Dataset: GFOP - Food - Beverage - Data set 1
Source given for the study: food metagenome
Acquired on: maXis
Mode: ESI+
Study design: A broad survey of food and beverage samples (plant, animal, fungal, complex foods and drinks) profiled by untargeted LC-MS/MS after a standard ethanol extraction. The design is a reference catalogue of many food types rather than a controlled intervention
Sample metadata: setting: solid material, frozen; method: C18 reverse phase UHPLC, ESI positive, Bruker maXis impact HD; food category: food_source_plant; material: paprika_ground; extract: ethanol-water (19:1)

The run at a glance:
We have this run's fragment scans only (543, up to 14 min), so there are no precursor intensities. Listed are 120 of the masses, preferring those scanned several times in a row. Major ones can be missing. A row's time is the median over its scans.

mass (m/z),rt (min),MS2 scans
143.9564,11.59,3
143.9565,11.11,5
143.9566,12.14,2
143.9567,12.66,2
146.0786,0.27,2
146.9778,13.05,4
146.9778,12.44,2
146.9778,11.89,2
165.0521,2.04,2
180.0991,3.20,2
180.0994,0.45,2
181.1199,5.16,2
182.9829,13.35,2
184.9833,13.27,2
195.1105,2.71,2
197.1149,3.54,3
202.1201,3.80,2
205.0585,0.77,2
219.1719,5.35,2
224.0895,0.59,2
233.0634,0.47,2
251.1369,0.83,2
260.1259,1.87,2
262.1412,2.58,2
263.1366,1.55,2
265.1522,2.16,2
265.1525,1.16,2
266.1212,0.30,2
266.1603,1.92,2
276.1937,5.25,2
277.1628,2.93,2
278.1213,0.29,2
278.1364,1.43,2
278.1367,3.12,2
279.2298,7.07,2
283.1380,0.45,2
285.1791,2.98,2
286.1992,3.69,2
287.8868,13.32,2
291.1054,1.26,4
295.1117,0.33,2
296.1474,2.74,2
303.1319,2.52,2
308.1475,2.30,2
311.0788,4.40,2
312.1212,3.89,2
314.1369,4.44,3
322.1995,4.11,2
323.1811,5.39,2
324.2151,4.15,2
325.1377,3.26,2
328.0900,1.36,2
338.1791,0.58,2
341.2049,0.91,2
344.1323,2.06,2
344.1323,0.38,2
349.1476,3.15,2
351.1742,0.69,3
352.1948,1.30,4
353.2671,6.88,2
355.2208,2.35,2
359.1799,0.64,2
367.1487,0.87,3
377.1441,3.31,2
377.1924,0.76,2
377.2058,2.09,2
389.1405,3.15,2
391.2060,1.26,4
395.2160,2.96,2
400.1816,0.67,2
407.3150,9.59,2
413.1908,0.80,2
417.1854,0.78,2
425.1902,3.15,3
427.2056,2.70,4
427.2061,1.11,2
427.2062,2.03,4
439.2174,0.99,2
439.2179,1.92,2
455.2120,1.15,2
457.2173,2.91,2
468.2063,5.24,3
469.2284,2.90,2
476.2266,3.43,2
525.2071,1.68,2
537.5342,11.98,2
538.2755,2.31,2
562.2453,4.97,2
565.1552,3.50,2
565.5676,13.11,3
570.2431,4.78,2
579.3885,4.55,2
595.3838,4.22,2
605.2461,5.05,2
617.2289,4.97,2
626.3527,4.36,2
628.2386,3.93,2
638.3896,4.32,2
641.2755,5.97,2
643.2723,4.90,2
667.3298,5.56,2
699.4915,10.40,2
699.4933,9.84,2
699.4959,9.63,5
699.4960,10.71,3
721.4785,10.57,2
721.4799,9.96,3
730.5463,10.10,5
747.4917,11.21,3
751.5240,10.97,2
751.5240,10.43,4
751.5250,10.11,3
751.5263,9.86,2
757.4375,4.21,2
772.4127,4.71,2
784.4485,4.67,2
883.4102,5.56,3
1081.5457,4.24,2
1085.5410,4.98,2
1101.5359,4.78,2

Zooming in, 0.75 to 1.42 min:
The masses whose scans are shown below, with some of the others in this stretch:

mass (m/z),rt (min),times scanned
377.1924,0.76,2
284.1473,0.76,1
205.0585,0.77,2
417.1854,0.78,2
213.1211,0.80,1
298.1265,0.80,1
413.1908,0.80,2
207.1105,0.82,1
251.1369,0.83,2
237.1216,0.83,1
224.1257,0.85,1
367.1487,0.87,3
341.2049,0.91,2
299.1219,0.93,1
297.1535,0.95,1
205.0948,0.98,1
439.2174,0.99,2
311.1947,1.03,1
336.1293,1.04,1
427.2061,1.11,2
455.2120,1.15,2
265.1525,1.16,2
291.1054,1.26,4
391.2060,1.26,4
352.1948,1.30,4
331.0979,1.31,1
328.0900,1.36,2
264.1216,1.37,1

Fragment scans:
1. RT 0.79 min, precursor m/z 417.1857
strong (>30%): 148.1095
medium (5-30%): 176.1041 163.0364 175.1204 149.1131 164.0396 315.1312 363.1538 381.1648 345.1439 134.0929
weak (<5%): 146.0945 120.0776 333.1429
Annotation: Ranked ion formulas (unconfirmed): C18H29N2O9+, score 0.10.

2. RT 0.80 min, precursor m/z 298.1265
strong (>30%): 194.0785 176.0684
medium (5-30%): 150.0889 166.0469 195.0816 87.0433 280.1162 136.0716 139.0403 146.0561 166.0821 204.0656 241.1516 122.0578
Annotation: Ion C14H20NO6+, likely [M+H]+ of C14H19NO6; structure open. Confidence 0.74.
Peak assignments:
  87.0433 C4H7O2+
  122.0578 C7H8NO+
  150.0889 C9H12NO+
  166.0469 C8H8NO3+
  176.0684 C10H10NO2+
  194.0785 C10H12NO3+
  204.0656 C11H10NO3+
  280.1162 C14H18NO5+ (loss of H2O)

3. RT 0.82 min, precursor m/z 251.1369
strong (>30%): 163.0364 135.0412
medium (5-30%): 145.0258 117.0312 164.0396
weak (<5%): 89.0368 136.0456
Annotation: Likely Caffeoyl putrescin, NCCCCNC(=O)C=Cc1ccc(O)c(O)c1 (C13H18N2O3, [M+H]+). Confidence 0.88. Class: Cinnamic acids and derivatives.
Possible structures for C13H18N2O3 [M+H]+ (probability):
  Caffeoyl putrescin, NCCCCNC(=O)C=Cc1ccc(O)c(O)c1 (0.88)
  other (0.12)
Peak assignments:
  117.0312 C8H5O+
  135.0412 C8H7O2+ (piece *C=Cc1ccc(O)c(O)c1)
  163.0364 C9H7O3+ caffeoyl acylium

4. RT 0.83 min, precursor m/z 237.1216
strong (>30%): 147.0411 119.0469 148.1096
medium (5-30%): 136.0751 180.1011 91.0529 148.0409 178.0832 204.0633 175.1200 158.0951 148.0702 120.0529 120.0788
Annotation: Ion formula C12H17N2O3+; adduct and structure open. This scan alone may not settle the call. Confidence 0.97.
Peak assignments:
  91.0529 C7H7+
  119.0469 C8H7O+
  120.0788 C8H10N+
  136.0751 C8H10NO+
  147.0411 C9H7O2+ (loss of C3H10N2O)
  148.1096 C10H14N+ (loss of C2H3NO3)
  158.0951 C11H12N+ (loss of CH5NO3)
  175.1200 C11H15N2+ (loss of CH2O3)
  178.0832 C10H12NO2+ (loss of C2H5NO)
  180.1011 C10H14NO2+ (loss of C2H3NO)

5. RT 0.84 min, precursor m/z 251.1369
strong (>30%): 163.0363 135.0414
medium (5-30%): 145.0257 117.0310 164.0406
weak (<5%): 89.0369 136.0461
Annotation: Likely Caffeoyl putrescin, NCCCCNC(=O)C=Cc1ccc(O)c(O)c1 (C13H18N2O3, [M+H]+). Confidence 0.88. Class: Cinnamic acids and derivatives.
Possible structures for C13H18N2O3 [M+H]+ (probability):
  Caffeoyl putrescin, NCCCCNC(=O)C=Cc1ccc(O)c(O)c1 (0.88)
  other (0.12)
Peak assignments:
  117.0310 C8H5O+
  135.0414 C8H7O2+ (piece *C=Cc1ccc(O)c(O)c1)
  163.0363 C9H7O3+ caffeoyl acylium

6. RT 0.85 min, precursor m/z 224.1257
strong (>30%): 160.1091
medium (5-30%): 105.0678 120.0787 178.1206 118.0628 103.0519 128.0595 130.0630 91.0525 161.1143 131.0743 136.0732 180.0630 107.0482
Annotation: Ion formula C12H18NO3+; adduct and structure open. Confidence 1.00. Class: Carboxylic acids and derivatives.
Peak assignments:
  91.0525 C7H7+
  103.0519 C8H7+
  105.0678 C8H9+
  107.0482 C7H7O+
  118.0628 C8H8N+
  120.0787 C8H10N+
  130.0630 C9H8N+
  136.0732 C8H10NO+ (loss of C4H8O2)
  160.1091 C11H14N+ (loss of CH2O2 + H2O)
  178.1206 C11H16NO+ (loss of CH2O2)
  180.0630 C9H10NO3+ (loss of C3H8)

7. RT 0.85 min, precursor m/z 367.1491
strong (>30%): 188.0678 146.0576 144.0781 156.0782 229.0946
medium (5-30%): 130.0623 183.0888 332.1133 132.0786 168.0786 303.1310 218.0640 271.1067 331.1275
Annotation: [M+H]+ of C17H22N2O7. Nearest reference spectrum 1-beta-D-Glucopyranosyl-L-tryptophan, NC(Cc1cn(C2OC(CO)C(O)C(O)C2O)c2ccccc12)C(=O)O; the fit is partial, so an isomer is as likely. Class: Nucleosides, nucleotides, and analogues / Nucleoside and nucleotide analogues.
Peak assignments:
  130.0623 C9H8N+
  132.0786 C9H10N+
  144.0781 C10H10N+
  146.0576 C9H8NO+
  156.0782 C11H10N+
  168.0786 C12H10N+
  183.0888 C12H11N2+
  188.0678 C11H10NO2+
  218.0640 C8H12NO6+
  229.0946 C13H13N2O2+
  303.1310 C16H19N2O4+ (loss of CH2O2 + H2O)

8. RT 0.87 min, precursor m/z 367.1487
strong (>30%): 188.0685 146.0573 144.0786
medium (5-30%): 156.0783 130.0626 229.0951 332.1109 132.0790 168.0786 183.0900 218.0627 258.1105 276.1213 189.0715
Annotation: [M+H]+, C17H22N2O7, NC(Cc1cn(C2OC(CO)C(O)C(O)C2O)c2ccccc12)C(=O)O, 1-beta-D-Glucopyranosyl-L-tryptophan [level 2]. Class: Nucleosides, nucleotides, and analogues > Nucleoside and nucleotide analogues.
Peak assignments:
  130.0626 C9H8N+ indolylmethyl (quinolinium)
  132.0790 C9H10N+
  144.0786 C10H10N+
  146.0573 C9H8NO+
  156.0783 C11H10N+
  168.0786 C12H10N+
  183.0900 C12H11N2+
  188.0685 C11H10NO2+
  218.0627 C8H12NO6+
  229.0951 C13H13N2O2+
  258.1105 C15H16NO3+
  276.1213 C15H18NO4+ (loss of C2H5NO3)
  332.1109 C17H18NO6+ (loss of H2O + NH3)

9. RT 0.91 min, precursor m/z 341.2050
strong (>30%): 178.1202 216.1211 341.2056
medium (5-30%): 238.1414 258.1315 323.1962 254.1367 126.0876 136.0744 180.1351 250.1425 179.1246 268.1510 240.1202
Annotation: Ion C17H29N2O5+, likely [M+H]+ of C17H28N2O5; structure open. Confidence 0.90.
Peak assignments:
  136.0744 C8H10NO+
  178.1202 C11H16NO+
  180.1351 C11H18NO+
  216.1211 C10H18NO4+
  238.1414 C13H20NO3+
  240.1202 C12H18NO4+
  250.1425 C14H20NO3+ (loss of C3H9NO2)
  254.1367 C13H20NO4+ (loss of C4H9NO)
  258.1315 C12H20NO5+ (loss of C5H9N)
  268.1510 C14H22NO4+ (loss of C3H7NO)
  323.1962 C17H27N2O4+ (loss of H2O)
  341.2056 precursor

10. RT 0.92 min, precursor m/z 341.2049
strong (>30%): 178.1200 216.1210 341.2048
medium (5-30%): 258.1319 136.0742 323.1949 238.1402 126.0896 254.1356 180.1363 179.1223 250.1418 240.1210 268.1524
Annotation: Ion C17H29N2O5+, likely [M+H]+ of C17H28N2O5; structure open. Confidence 0.90.
Peak assignments:
  126.0896 C7H12NO+
  136.0742 C8H10NO+
  178.1200 C11H16NO+
  180.1363 C11H18NO+
  216.1210 C10H18NO4+
  238.1402 C13H20NO3+
  240.1210 C12H18NO4+
  250.1418 C14H20NO3+ (loss of C3H9NO2)
  254.1356 C13H20NO4+ (loss of C4H9NO)
  258.1319 C12H20NO5+ (loss of C5H9N)
  268.1524 C14H22NO4+ (loss of C3H7NO)
  323.1949 C17H27N2O4+ (loss of H2O)
  341.2048 precursor

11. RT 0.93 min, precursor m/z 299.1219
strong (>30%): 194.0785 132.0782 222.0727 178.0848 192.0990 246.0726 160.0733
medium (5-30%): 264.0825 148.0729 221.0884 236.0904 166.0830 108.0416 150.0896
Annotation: Ion formula probably C13H19N2O6+. Confidence 0.81.
Peak assignments:
  108.0416 C6H6NO+
  132.0782 C9H10N+
  148.0729 C9H10NO+
  150.0896 C9H12NO+
  160.0733 C10H10NO+
  166.0830 C9H12NO2+
  178.0848 C10H12NO2+
  192.0990 C11H14NO2+
  194.0785 C10H12NO3+
  221.0884 C11H13N2O3+ (loss of C2H6O3)
  222.0727 C11H12NO4+ (loss of C2H7NO2)
  236.0904 C12H14NO4+ (loss of CH5NO2)
  246.0726 C13H12NO4+ (loss of 2 H2O + NH3)
  264.0825 C13H14NO5+ (loss of H2O + NH3)

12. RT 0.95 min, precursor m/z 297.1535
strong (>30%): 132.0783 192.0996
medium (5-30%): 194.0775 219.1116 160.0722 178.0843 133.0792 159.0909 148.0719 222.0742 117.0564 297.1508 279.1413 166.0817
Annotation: Ranked ion formulas (unconfirmed): C13H21N4O4+, score 0.70. If right, neutral C13H20N4O4, [M+H]+. If C13H21N4O4+: peaks explained: 279.1413 C13H19N4O3+, 222.0742 C11H12NO4+, 219.1116 C12H15N2O2+, 192.0996 C11H14NO2+, 178.0843 C10H12NO2+, 166.0817 C4H12N3O4+, 159.0909 C10H11N2+, 132.0783 C9H10N+.

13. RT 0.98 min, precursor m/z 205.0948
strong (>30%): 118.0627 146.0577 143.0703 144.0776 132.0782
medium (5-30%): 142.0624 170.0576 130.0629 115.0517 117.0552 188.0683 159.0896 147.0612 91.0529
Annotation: Likely Tryptophan, NC(Cc1c[nH]c2ccccc12)C(=O)O (C11H12N2O2, [M+H]+). Confidence 0.72. Class: Indoles and derivatives.
Possible structures for C11H12N2O2 [M+H]+ (probability):
  Tryptophan, NC(Cc1c[nH]c2ccccc12)C(=O)O (0.72)
  other (0.28)
Peak assignments:
  91.0529 C7H7+
  115.0517 C9H7+ (loss of C2H6N2O2)
  118.0627 C8H8N+ (piece *c1c[nH]c2ccccc12)
  130.0629 C9H8N+ indolylmethyl (quinolinium)
  132.0782 C9H10N+ (piece *Cc1c[nH]c2ccccc12)
  142.0624 C10H8N+ (loss of CH5NO2)
  144.0776 C10H10N+ (loss of CH3NO2)
  146.0577 C9H8NO+ (loss of C2H5NO)
  159.0896 C10H11N2+ tryptophan immonium
  170.0576 C11H8NO+ (loss of H2O + NH3)
  188.0683 C11H10NO2+ (loss of NH3)

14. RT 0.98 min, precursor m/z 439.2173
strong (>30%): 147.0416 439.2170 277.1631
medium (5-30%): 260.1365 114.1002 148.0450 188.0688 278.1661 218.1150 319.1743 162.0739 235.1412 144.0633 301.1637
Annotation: Ion C20H31N4O7+, likely [M+H]+ of C20H30N4O7; structure open. Confidence 0.98. Class: Cinnamic acids and derivatives.
Possible structures for C20H30N4O7 [M+H]+ (probability):
  N=C(NCCCCNC(=O)C=Cc1ccc(O)cc1)NC1OC(CO)C(O)C(O)C1O (in silico) (0.15)
  other (0.85)
Peak assignments:
  114.1002 C5H12N3+
  144.0633 C6H10NO3+
  147.0416 C9H7O2+
  162.0739 C6H12NO4+
  188.0688 C11H10NO2+
  218.1150 C13H16NO2+
  235.1412 C13H19N2O2+
  260.1365 C14H18N3O2+
  277.1631 C14H21N4O2+
  439.2170 precursor

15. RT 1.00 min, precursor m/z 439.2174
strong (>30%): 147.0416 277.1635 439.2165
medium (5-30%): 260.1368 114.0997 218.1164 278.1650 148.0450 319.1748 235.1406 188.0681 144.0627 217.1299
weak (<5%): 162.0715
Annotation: Ion C20H31N4O7+, likely [M+H]+ of C20H30N4O7; structure open. Confidence 0.98. Class: Cinnamic acids and derivatives.
Possible structures for C20H30N4O7 [M+H]+ (probability):
  N=C(NCCCCNC(=O)C=Cc1ccc(O)cc1)NC1OC(CO)C(O)C(O)C1O (in silico) (0.15)
  other (0.85)
Peak assignments:
  114.0997 C5H12N3+
  147.0416 C9H7O2+
  188.0681 C11H10NO2+
  217.1299 C13H17N2O+
  218.1164 C13H16NO2+
  235.1406 C13H19N2O2+
  260.1368 C14H18N3O2+
  277.1635 C14H21N4O2+
  439.2165 precursor

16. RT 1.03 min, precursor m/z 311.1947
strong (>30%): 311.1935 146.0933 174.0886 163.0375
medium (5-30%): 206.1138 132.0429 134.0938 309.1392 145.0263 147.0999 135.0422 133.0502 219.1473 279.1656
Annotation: Neutral losses: CH4O to 279.1656. Ranked ion formulas (unconfirmed): C16H27N2O4+, score 0.41.

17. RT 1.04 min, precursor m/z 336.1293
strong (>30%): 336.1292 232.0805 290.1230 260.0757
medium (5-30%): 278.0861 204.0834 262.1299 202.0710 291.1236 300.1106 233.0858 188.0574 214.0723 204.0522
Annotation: Neutral losses: CH2O2 to 290.1230, C2H2O3 to 262.1299.

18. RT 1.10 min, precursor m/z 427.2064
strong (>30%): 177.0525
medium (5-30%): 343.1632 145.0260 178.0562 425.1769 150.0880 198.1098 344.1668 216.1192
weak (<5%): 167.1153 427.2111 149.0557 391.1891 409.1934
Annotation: Ion C20H31N2O8+, likely [M+H]+ of C20H30N2O8; structure open. Confidence 0.94. Class: Cinnamic acids and derivatives.
Possible structures for C20H30N2O8 [M+H]+ (probability):
  COc1cc(C=CC(=O)NCCCCNCC(=O)C(O)C(O)C(O)CO)ccc1O (in silico) (0.21)
  other (0.79)
Peak assignments:
  145.0260 C9H5O2+
  150.0880 C9H12NO+
  167.1153 C9H15N2O+
  177.0525 C10H9O3+
  198.1098 C10H16NO3+
  216.1192 C10H18NO4+
  343.1632 C19H23N2O4+

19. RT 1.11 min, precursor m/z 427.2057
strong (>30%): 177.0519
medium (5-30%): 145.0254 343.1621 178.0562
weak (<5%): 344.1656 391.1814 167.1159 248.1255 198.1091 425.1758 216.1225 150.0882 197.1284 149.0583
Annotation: Ion C20H31N2O8+, likely [M+H]+ of C20H30N2O8; structure open. Confidence 0.94. Class: Cinnamic acids and derivatives.
Possible structures for C20H30N2O8 [M+H]+ (probability):
  COc1cc(C=CC(=O)NCCCCNCC(=O)C(O)C(O)C(O)CO)ccc1O (in silico) (0.21)
  other (0.79)
Peak assignments:
  145.0254 C9H5O2+
  177.0519 C10H9O3+
  343.1621 C19H23N2O4+

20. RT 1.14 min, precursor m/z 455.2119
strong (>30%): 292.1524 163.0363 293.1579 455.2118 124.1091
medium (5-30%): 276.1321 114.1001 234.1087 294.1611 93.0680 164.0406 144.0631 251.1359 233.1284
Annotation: Ion C20H31N4O8+, likely [M+H]+ of C20H30N4O8; structure open. Confidence 0.97. Class: Cinnamic acids and derivatives.
Peak assignments:
  93.0680 C7H9+
  114.1001 C5H12N3+
  124.1091 C8H14N+
  144.0631 C6H10NO3+
  163.0363 C9H7O3+
  234.1087 C13H16NO3+
  251.1359 C13H19N2O3+
  292.1524 C16H22NO4+
  293.1579 C14H21N4O3+
  455.2118 precursor

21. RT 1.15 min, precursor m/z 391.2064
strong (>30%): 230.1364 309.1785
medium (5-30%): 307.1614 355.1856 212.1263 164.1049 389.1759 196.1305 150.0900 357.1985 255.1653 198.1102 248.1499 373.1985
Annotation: Ion C17H31N2O8+, likely [M+H]+ of C17H30N2O8; structure open. Confidence 0.89. Class: Carboxylic acids and derivatives.
Possible structures for C17H30N2O8 [M+H]+ (probability):
  CC(C)CC(NCC(=O)C(O)C(O)C(O)CO)C(=O)N1CCCC1C(=O)O (in silico) (0.17)
  CCC(C)C(NCC(=O)C(O)C(O)C(O)CO)C(=O)N1CCCC1C(=O)O (in silico) (0.03)
  other (0.80)
Peak assignments:
  150.0900 C9H12NO+
  164.1049 C10H14NO+
  196.1305 C11H18NO2+
  198.1102 C10H16NO3+
  212.1263 C11H18NO3+
  230.1364 C11H20NO4+
  255.1653 C13H23N2O3+
  307.1614 C16H23N2O4+
  309.1785 C16H25N2O4+
  355.1856 C17H27N2O6+ (loss of 2 H2O)

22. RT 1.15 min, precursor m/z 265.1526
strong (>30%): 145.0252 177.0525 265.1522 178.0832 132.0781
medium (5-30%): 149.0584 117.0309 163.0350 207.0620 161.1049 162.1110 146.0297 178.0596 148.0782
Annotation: Ion formula C14H21N2O3+; adduct and structure open. Confidence 0.99. Class: Cinnamic acids and derivatives.
Peak assignments:
  117.0309 C8H5O+
  132.0781 C9H10N+
  145.0252 C9H5O2+
  149.0584 C9H9O2+
  161.1049 C10H13N2+
  162.1110 C7H16NO3+
  177.0525 C10H9O3+ (loss of C4H12N2)
  178.0832 C10H12NO2+ (loss of C4H9NO)
  265.1522 precursor

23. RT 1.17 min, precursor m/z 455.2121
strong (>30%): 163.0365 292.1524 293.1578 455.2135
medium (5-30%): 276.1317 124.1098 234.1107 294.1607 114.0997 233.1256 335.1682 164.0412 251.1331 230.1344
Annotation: Ion C20H31N4O8+, likely [M+H]+ of C20H30N4O8; structure open. Confidence 0.97. Class: Cinnamic acids and derivatives.
Peak assignments:
  114.0997 C5H12N3+
  124.1098 C8H14N+
  163.0365 C9H7O3+
  233.1256 C13H17N2O2+
  234.1107 C13H16NO3+
  251.1331 C8H19N4O5+
  276.1317 C14H18N3O3+
  292.1524 C16H22NO4+
  293.1578 C14H21N4O3+
  455.2135 precursor

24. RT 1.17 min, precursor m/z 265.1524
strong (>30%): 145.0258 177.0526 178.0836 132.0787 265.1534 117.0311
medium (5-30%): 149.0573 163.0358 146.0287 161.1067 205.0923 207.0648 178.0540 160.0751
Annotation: Likely Feruloylputrescine, COc1cc(C=CC(=O)NCCCCN)ccc1O (C14H20N2O3, [M+H]+). Confidence 0.80. Class: Cinnamic acids and derivatives.
Possible structures for C14H20N2O3 [M+H]+ (probability):
  Feruloylputrescine, COc1cc(C=CC(=O)NCCCCN)ccc1O (0.80)
  other (0.20)
Peak assignments:
  117.0311 C8H5O+
  132.0787 C9H10N+
  145.0258 C9H5O2+
  149.0573 C9H9O2+ (piece *C=Cc1ccc(O)c(OC)c1)
  160.0751 C10H10NO+
  161.1067 C10H13N2+
  163.0358 C9H7O3+ caffeoyl acylium
  177.0526 C10H9O3+ feruloyl acylium
  178.0836 C10H12NO2+ (loss of C4H9NO)
  265.1534 precursor

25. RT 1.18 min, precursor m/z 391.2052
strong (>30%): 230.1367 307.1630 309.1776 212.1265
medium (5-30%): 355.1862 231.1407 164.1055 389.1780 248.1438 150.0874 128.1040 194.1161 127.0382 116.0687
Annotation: Ion C17H31N2O8+, likely [M+H]+ of C17H30N2O8; structure open. Confidence 0.90. Class: Carboxylic acids and derivatives.
Possible structures for C17H30N2O8 [M+H]+ (probability):
  CC(C)CC(NCC(=O)C(O)C(O)C(O)CO)C(=O)N1CCCC1C(=O)O (in silico) (0.17)
  CCC(C)C(NCC(=O)C(O)C(O)C(O)CO)C(=O)N1CCCC1C(=O)O (in silico) (0.03)
  other (0.80)
Peak assignments:
  116.0687 C5H10NO2+
  127.0382 C6H7O3+
  128.1040 C7H14NO+
  164.1055 C10H14NO+
  194.1161 C11H16NO2+
  212.1265 C11H18NO3+
  230.1367 C11H20NO4+
  248.1438 C11H22NO5+
  307.1630 C16H23N2O4+
  309.1776 C16H25N2O4+
  355.1862 C17H27N2O6+ (loss of 2 H2O)

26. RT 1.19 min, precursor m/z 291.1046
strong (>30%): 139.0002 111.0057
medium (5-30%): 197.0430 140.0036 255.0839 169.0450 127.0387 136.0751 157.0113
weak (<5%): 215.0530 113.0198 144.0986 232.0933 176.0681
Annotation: Ion formula probably C12H19O8+. This scan alone may not settle the call. Confidence 0.86.
Possible structures for C12H20O9 [M+H-H2O]+ (probability):
  CC(C)OC1OC(COC(=O)CC(=O)O)C(O)C(O)C1O (in silico) (0.15)
  other (0.85)
Peak assignments:
  111.0057 C5H3O3+
  127.0387 C6H7O3+
  157.0113 C6H5O5+
  197.0430 C9H9O5+
  215.0530 C9H11O6+ (loss of C3H8O2)
  255.0839 C12H15O6+ (loss of 2 H2O)

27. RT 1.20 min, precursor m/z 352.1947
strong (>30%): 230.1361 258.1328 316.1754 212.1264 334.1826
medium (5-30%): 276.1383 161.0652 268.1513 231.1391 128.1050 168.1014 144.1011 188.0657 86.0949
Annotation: Ion formula C15H30NO8+; adduct and structure open. Confidence 0.99. Class: Carboxylic acids and derivatives.
Peak assignments:
  86.0949 C5H12N+
  128.1050 C7H14NO+
  144.1011 C7H14NO2+
  168.1014 C9H14NO2+
  230.1361 C11H20NO4+
  258.1328 C12H20NO5+
  268.1513 C14H22NO4+
  276.1383 C12H22NO6+ (loss of C3H8O2)
  316.1754 C15H26NO6+ (loss of 2 H2O)
  334.1826 C15H28NO7+ (loss of H2O)

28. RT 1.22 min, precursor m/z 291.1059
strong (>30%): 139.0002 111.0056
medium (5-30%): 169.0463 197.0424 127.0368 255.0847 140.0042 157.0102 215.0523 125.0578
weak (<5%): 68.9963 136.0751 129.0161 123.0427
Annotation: Ion formula C12H19O8+; adduct and structure open. Confidence 0.95. Class: Organooxygen compounds. This scan alone may not settle the call.
Possible structures for C12H20O9 [M+H-H2O]+ (probability):
  CC(C)OC1OC(COC(=O)CC(=O)O)C(O)C(O)C1O (in silico) (0.15)
  other (0.85)
Peak assignments:
  68.9963 C3HO2+
  111.0056 C5H3O3+
  125.0578 C7H9O2+
  127.0368 C6H7O3+
  157.0102 C6H5O5+
  169.0463 C8H9O4+
  197.0424 C9H9O5+
  215.0523 C9H11O6+ (loss of C3H8O2)
  255.0847 C12H15O6+ (loss of 2 H2O)

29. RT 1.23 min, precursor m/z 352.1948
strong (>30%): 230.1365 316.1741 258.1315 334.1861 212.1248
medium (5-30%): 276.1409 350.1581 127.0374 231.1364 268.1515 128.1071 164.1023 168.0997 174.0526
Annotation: Ion C15H30NO8+, likely [M+H]+ of C15H29NO8; structure open. Confidence 0.96. Class: Carboxylic acids and derivatives.
Peak assignments:
  127.0374 C6H7O3+
  128.1071 C7H14NO+
  168.0997 C9H14NO2+
  174.0526 C10H8NO2+
  230.1365 C11H20NO4+
  258.1315 C12H20NO5+
  268.1515 C14H22NO4+
  276.1409 C12H22NO6+ (loss of C3H8O2)
  316.1741 C15H26NO6+ (loss of 2 H2O)
  334.1861 C15H28NO7+ (loss of H2O)

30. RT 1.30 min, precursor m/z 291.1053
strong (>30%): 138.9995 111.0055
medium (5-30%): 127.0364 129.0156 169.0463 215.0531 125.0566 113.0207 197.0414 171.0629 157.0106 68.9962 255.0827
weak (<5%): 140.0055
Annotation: Ion formula probably C12H19O8+. This scan alone may not settle the call. Confidence 0.80.
Peak assignments:
  68.9962 C3HO2+
  111.0055 C5H3O3+
  113.0207 C5H5O3+
  125.0566 C7H9O2+
  127.0364 C6H7O3+
  129.0156 C5H5O4+
  157.0106 C6H5O5+
  169.0463 C8H9O4+
  171.0629 C8H11O4+
  197.0414 C9H9O5+
  215.0531 C9H11O6+ (loss of C3H8O2)
  255.0827 C12H15O6+ (loss of 2 H2O)

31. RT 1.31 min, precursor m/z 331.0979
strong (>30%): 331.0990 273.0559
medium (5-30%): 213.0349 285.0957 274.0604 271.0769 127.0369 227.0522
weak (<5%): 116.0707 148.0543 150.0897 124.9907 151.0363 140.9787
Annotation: Ion C12H20NaO9+, likely [M+Na]+ of C12H20O9; structure open. This scan alone may not settle the call. Confidence 0.74.
Possible structures for C12H20O9 [M+Na]+ (probability):
  CC(C)OC1OC(COC(=O)CC(=O)O)C(O)C(O)C1O (in silico) (0.09)
  CCCOC1OC(COC(=O)CC(=O)O)C(O)C(O)C1O (in silico) (0.04)
  other (0.87)
Peak assignments:
  271.0769 C10H16NaO7+ (loss of C2H4O2)
  331.0990 precursor

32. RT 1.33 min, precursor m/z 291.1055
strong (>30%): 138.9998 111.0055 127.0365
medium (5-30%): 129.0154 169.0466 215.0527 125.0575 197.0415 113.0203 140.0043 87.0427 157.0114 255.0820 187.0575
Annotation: Ion formula probably C12H19O8+. This scan alone may not settle the call. Confidence 0.69.
Peak assignments:
  87.0427 C4H7O2+
  111.0055 C5H3O3+
  113.0203 C5H5O3+
  125.0575 C7H9O2+
  127.0365 C6H7O3+
  129.0154 C5H5O4+
  157.0114 C6H5O5+
  169.0466 C8H9O4+
  187.0575 C8H11O5+
  197.0415 C9H9O5+
  215.0527 C9H11O6+ (loss of C3H8O2)
  255.0820 C12H15O6+ (loss of 2 H2O)

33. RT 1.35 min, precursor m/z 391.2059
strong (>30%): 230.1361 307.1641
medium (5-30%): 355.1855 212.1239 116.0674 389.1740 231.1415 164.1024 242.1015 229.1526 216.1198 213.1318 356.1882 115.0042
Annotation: Ion C17H31N2O8+, likely [M+H]+ of C17H30N2O8; structure open. Confidence 0.93. Class: Carboxylic acids and derivatives.
Possible structures for C17H30N2O8 [M+H]+ (probability):
  CC(C)CC(NCC(=O)C(O)C(O)C(O)CO)C(=O)N1CCCC1C(=O)O (in silico) (0.17)
  CCC(C)C(NCC(=O)C(O)C(O)C(O)CO)C(=O)N1CCCC1C(=O)O (in silico) (0.03)
  other (0.80)
Peak assignments:
  212.1239 C11H18NO3+
  216.1198 C10H18NO4+
  229.1526 C11H21N2O3+
  230.1361 C11H20NO4+
  242.1015 C11H16NO5+
  307.1641 C16H23N2O4+
  355.1855 C17H27N2O6+ (loss of 2 H2O)

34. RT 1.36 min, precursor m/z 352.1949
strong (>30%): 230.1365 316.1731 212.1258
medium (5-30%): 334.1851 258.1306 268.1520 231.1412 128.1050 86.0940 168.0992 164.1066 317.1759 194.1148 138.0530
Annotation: Ion C15H30NO8+, likely [M+H]+ of C15H29NO8; structure open. Confidence 0.97. Class: Carboxylic acids and derivatives.
Peak assignments:
  86.0940 C5H12N+
  128.1050 C7H14NO+
  138.0530 C7H8NO2+
  164.1066 C10H14NO+
  168.0992 C9H14NO2+
  230.1365 C11H20NO4+
  258.1306 C12H20NO5+
  268.1520 C14H22NO4+
  316.1731 C15H26NO6+ (loss of 2 H2O)
  334.1851 C15H28NO7+ (loss of H2O)

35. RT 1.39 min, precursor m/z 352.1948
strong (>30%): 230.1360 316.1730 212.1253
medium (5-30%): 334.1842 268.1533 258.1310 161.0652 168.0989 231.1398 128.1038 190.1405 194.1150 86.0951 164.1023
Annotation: Ion C15H30NO8+, likely [M+H]+ of C15H29NO8; structure open. Confidence 0.97. Class: Carboxylic acids and derivatives.
Peak assignments:
  86.0951 C5H12N+
  128.1038 C7H14NO+
  168.0989 C9H14NO2+
  190.1405 C9H20NO3+
  230.1360 C11H20NO4+
  258.1310 C12H20NO5+
  268.1533 C14H22NO4+
  316.1730 C15H26NO6+ (loss of 2 H2O)
  334.1842 C15H28NO7+ (loss of H2O)

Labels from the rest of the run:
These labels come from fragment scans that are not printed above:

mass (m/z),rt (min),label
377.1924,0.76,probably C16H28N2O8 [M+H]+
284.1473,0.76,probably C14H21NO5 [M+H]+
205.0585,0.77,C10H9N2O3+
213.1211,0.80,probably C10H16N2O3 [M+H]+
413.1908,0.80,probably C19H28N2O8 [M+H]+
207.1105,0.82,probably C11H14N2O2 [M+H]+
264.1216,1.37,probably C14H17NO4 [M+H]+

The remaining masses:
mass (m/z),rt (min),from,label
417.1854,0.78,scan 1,no label
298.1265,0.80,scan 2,probably C14H19NO6 [M+H]+
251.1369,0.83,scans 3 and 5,"likely Caffeoyl putrescin, C13H18N2O3 [M+H]+"
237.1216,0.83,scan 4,probably C12H17N2O3+
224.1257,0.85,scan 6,C12H18NO3+
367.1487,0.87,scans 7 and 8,"putatively 1-beta-D-Glucopyranosyl-L-tryptophan, C17H22N2O7 [M+H]+"
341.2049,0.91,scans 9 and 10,probably C17H28N2O5 [M+H]+
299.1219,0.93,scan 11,tentatively C13H19N2O6+
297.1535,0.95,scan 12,no label
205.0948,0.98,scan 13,"likely Tryptophan, C11H12N2O2 [M+H]+"
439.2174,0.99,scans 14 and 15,probably C20H30N4O7 [M+H]+
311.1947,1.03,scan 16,no label
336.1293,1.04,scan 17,no label
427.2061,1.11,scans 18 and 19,probably C20H30N2O8 [M+H]+
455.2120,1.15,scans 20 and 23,probably C20H30N4O8 [M+H]+
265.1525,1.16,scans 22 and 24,"likely Feruloylputrescine, C14H20N2O3 [M+H]+"
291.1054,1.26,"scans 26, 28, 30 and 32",tentatively C12H19O8+
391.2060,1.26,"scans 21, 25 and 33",probably C17H30N2O8 [M+H]+
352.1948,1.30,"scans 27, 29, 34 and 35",probably C15H29NO8 [M+H]+
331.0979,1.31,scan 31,probably C12H20O9 [M+Na]+
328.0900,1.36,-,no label